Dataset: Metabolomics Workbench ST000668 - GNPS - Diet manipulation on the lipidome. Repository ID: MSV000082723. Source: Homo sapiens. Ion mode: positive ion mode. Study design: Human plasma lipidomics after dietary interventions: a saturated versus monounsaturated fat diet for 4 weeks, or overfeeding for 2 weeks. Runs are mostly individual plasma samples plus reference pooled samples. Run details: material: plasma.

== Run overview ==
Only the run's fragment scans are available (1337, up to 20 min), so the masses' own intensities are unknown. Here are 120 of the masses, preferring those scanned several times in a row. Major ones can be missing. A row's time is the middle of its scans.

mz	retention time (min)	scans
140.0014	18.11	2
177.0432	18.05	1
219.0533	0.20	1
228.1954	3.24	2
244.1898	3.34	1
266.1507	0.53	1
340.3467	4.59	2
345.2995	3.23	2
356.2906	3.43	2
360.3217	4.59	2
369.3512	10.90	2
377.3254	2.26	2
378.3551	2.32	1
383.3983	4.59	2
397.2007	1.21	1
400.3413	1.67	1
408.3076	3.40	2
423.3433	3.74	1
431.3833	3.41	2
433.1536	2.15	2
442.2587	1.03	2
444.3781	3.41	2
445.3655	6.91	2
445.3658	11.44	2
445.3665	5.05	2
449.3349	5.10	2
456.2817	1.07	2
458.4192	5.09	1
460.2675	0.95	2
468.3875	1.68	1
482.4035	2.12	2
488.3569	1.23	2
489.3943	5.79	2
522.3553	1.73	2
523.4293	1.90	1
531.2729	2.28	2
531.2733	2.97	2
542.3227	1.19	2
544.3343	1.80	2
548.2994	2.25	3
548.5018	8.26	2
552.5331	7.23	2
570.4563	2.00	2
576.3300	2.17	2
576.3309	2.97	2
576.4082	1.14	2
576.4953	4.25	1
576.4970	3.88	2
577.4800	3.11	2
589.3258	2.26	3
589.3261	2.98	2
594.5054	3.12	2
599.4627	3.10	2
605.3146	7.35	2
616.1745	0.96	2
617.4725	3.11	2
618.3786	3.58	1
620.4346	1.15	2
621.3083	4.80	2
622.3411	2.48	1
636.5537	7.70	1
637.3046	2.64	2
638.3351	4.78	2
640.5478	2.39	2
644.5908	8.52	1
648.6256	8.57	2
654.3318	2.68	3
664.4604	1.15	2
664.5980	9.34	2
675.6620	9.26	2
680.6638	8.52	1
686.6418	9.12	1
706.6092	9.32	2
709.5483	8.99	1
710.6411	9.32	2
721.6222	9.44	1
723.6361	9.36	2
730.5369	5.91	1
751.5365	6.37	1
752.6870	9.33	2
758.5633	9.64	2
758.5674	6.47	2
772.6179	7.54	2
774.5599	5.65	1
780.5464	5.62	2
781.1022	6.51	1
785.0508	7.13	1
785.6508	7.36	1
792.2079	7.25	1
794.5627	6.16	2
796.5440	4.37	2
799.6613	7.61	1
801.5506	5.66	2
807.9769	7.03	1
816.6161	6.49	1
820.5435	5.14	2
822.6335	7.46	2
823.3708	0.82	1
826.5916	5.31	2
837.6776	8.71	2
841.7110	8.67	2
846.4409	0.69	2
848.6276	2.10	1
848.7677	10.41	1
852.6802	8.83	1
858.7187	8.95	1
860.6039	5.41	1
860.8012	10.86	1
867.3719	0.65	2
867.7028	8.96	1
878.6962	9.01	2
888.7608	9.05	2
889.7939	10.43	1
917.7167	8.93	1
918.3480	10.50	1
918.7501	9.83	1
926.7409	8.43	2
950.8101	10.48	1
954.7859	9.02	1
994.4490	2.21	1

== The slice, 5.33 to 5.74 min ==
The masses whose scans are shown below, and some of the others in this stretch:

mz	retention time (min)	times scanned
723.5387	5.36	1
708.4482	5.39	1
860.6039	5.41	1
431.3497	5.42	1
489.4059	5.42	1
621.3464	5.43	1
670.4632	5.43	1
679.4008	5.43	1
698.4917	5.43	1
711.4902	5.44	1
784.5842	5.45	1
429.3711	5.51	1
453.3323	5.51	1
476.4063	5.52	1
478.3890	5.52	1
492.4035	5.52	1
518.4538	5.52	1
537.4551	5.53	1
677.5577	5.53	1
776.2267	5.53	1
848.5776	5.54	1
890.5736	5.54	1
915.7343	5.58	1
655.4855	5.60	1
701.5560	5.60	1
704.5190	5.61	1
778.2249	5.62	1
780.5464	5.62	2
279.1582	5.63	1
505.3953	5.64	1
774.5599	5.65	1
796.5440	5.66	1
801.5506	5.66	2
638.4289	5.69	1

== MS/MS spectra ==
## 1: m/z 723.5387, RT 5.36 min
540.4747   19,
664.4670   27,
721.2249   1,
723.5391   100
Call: A weak lead: SM 34:2;O2, C39H77N2O6P, [M+Na]+.
Peaks: 664.4670 C36H68NNaO6P+ loss of C3H9N; 723.5391 C39H77N2NaO6P+ (precursor)

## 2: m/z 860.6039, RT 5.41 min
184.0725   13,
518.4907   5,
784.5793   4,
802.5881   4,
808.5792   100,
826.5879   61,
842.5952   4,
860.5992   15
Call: Probably Hex2Cer 34:2;O2, C46H85NO13, as [M+H]+. A better scan would help confirm this.
Peaks: 518.4907 C34H64NO2+; 808.5792 C42H82NO13+ loss of C4H4; 842.5952 C46H84NO12+ loss of H2O; 860.5992 C46H86NO13+ (precursor)

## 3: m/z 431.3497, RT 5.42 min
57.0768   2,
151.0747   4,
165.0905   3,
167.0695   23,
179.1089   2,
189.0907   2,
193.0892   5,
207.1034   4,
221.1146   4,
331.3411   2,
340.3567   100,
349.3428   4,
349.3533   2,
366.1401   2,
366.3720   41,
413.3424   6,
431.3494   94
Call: Ion formula probably C28H47O3+. A better scan would help confirm this. Much of the strong signal is not assigned to this ion.

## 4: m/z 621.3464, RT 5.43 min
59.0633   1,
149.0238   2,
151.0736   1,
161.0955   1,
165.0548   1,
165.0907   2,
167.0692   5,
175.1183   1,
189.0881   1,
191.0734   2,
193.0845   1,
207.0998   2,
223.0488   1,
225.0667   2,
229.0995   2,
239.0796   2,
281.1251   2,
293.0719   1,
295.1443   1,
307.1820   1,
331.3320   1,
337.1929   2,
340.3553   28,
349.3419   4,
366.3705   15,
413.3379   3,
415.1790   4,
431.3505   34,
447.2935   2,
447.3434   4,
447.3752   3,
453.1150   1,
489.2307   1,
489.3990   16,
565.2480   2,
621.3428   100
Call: Reads as siloxane background ion. A better scan would help confirm this.

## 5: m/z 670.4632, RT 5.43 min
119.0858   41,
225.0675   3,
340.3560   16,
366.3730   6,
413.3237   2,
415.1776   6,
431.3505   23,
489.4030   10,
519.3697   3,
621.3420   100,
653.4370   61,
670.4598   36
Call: Ion formula probably C40H64NO7+. A better scan would help confirm this.

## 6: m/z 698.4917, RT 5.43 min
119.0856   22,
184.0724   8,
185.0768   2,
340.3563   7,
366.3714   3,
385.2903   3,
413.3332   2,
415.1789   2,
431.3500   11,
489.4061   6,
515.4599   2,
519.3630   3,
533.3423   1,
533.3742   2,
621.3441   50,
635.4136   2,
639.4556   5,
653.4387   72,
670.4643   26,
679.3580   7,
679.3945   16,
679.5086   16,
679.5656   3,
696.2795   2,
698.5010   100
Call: Mass differences fit C2H4 to 670.4643. Low-mass fragments fit 119.0856 C9H11+.

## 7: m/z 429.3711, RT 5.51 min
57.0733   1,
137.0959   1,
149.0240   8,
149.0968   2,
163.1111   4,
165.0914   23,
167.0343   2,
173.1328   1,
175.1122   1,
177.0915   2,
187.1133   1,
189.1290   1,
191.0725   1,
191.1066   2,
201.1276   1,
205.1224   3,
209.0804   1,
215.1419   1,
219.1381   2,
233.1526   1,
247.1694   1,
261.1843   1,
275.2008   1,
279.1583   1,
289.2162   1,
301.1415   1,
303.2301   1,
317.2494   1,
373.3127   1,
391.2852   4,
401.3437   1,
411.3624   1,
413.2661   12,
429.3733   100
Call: The ion is C29H49O2+. Likely class: Prenol lipids. A better scan would help confirm this.
Structure candidates for C29H48O2 [M+H]+, most likely first: Cc1c(C)c2c(c(C)c1O)CCC(C)(C=CCC(C)CCCC(C)CCCC(C)C)O2: 21%; other: 79%
Peaks: 149.0968 C10H13O+; 163.1111 C11H15O+; 165.0914 C10H13O2+; 175.1122 C12H15O+; 177.0915 C11H13O2+; 191.1066 C12H15O2+; 205.1224 C13H17O2+; 219.1381 C14H19O2+; 233.1526 C15H21O2+; 303.2301 C20H31O2+; 411.3624 C29H47O+ loss of H2O; 429.3733 C29H49O2+ (precursor)

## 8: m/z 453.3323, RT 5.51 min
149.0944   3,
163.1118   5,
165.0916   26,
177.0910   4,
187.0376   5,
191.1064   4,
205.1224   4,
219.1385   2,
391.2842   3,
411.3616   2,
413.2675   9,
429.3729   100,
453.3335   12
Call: Ion formula probably C28H46NaO3+. This ion alone may not settle the call. Much of the strong signal is not assigned to this ion.

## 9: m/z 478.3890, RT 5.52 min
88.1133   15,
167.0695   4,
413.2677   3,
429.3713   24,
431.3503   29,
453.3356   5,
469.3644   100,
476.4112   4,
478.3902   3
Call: Ion formula probably C29H52NO4+. A better scan would help confirm this. Much of the strong signal is not assigned to this ion.

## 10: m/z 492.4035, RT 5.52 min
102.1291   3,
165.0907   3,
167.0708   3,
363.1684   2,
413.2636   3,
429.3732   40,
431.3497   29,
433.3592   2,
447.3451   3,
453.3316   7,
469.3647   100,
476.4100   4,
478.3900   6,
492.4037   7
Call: Ion formula probably C30H54NO4+. A better scan would help confirm this. Much of the strong signal is not assigned to this ion.

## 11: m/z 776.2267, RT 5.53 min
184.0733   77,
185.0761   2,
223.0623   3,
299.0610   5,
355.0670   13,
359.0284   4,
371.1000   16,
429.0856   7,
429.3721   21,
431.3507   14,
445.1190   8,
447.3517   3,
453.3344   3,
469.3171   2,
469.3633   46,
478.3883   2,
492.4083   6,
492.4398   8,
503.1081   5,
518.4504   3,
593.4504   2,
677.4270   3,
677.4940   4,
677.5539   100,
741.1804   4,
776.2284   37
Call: Reads as siloxane background ion. A better scan would help confirm this.

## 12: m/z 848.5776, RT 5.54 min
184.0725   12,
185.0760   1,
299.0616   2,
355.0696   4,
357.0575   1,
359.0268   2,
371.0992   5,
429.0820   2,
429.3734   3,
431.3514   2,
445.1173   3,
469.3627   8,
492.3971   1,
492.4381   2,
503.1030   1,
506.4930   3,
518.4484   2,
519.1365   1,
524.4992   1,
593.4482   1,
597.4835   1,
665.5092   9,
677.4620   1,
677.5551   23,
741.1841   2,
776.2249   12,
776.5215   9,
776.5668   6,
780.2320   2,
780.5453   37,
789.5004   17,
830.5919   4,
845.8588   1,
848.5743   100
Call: Ion formula probably C46H84NNaO9P+. A better scan would help confirm this.

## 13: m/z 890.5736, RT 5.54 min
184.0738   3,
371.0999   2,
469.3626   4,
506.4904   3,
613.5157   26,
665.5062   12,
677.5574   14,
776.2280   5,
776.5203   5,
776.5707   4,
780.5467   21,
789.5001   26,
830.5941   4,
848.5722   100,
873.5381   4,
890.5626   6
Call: C46H85NO13P+; most likely C46H81O13P as [M+NH4]+. No structure assigned. A better scan would help confirm this.
Peaks: 469.3626 C24H54O6P+; 613.5157 C40H69O4+; 665.5062 C43H70O3P+; 677.5574 C38H77O9+; 776.5203 C44H75NO8P+; 848.5722 C45H85O12P+•

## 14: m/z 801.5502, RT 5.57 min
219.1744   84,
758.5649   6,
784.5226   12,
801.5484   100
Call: Likely Irganox 3114, CC(C)(C)c1cc(Cn2c(=O)n(Cc3cc(C(C)(C)C)c(O)c(C(C)(C)C)c3)c(=O)n(Cc3cc(C(C)(C)C)c(O)c(C(C)(C)C)c3)c2=O)cc(C(C)(C)C)c1O (C48H69N3O6, [M+NH4]+). Likely class: Benzene and substituted derivatives.
Structure candidates for C48H69N3O6 [M+NH4]+, most likely first: Irganox 3114, CC(C)(C)c1cc(Cn2c(=O)n(Cc3cc(C(C)(C)C)c(O)c(C(C)(C)C)c3)c(=O)n(Cc3cc(C(C)(C)C)c(O)c(C(C)(C)C)c3)c2=O)cc(C(C)(C)C)c1O: 80%; other: 20%
Peaks: 219.1744 C15H23O+ (*Cc1cc(C(C)(C)C)c(O)c(C(C)(C)C)c1); 784.5226 C48H70N3O6+ loss of NH3; 801.5484 C48H73N4O6+ (precursor)

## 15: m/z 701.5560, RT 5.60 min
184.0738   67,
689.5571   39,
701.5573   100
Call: Probably SM 34:2;O2, C39H77N2O6P, as [M+H]+.
Peaks: 184.0738 C5H15NO4P+; 701.5573 C39H78N2O6P+ (precursor)

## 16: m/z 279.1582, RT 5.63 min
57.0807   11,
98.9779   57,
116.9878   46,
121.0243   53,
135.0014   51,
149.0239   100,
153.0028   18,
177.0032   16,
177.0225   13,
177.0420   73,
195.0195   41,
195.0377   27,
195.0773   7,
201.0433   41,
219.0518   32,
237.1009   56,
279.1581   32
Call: C16H23O4+; most likely C16H22O4 as [M+H]+. No structure assigned. Much of the strong signal is not assigned to this ion.

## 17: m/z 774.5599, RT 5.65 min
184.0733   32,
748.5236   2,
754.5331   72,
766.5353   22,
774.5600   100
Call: Ion formula probably C42H81NO9P+. A better scan would help confirm this.

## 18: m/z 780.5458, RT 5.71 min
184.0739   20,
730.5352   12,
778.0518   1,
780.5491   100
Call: Ion formula probably C42H80NNaO8P+. This ion alone may not settle the call.

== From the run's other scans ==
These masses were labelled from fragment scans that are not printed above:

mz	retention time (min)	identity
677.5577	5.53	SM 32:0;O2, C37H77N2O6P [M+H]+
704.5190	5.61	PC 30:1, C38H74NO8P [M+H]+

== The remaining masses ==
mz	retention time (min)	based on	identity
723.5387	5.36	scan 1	tentatively SM 34:2;O2, C39H77N2O6P [M+Na]+
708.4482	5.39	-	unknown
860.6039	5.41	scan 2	likely Hex2Cer 34:2;O2, C46H85NO13 [M+H]+
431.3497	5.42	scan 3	tentatively C28H47O3+ (the spectrum may be mixed)
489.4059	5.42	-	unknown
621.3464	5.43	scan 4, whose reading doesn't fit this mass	unknown
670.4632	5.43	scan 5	tentatively C40H64NO7+
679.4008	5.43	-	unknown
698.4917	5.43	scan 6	unknown
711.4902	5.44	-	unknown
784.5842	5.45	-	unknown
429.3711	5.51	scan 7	probably C29H49O2+
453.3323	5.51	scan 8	tentatively C28H46NaO3+ (the spectrum may be mixed)
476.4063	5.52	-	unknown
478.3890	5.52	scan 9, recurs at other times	tentatively C29H52NO4+ (the spectrum may be mixed) (perhaps background, or a peak's tail)
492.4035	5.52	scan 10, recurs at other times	tentatively C30H54NO4+ (the spectrum may be mixed) (perhaps background, or a peak's tail)
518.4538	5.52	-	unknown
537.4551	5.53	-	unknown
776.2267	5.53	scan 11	probably a siloxane background ion
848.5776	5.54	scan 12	tentatively C46H84NNaO9P+
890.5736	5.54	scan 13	probably C46H81O13P [M+NH4]+
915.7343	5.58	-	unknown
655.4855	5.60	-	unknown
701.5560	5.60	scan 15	likely SM 34:2;O2, C39H77N2O6P [M+H]+
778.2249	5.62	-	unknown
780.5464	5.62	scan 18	tentatively C42H80NNaO8P+
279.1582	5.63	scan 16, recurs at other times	probably C16H22O4 [M+H]+ (the spectrum may be mixed) (perhaps background, or a peak's tail)
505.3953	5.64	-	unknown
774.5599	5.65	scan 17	tentatively C42H81NO9P+
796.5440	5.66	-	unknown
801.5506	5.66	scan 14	likely Irganox 3114, C48H69N3O6 [M+NH4]+, usually a lab contaminant
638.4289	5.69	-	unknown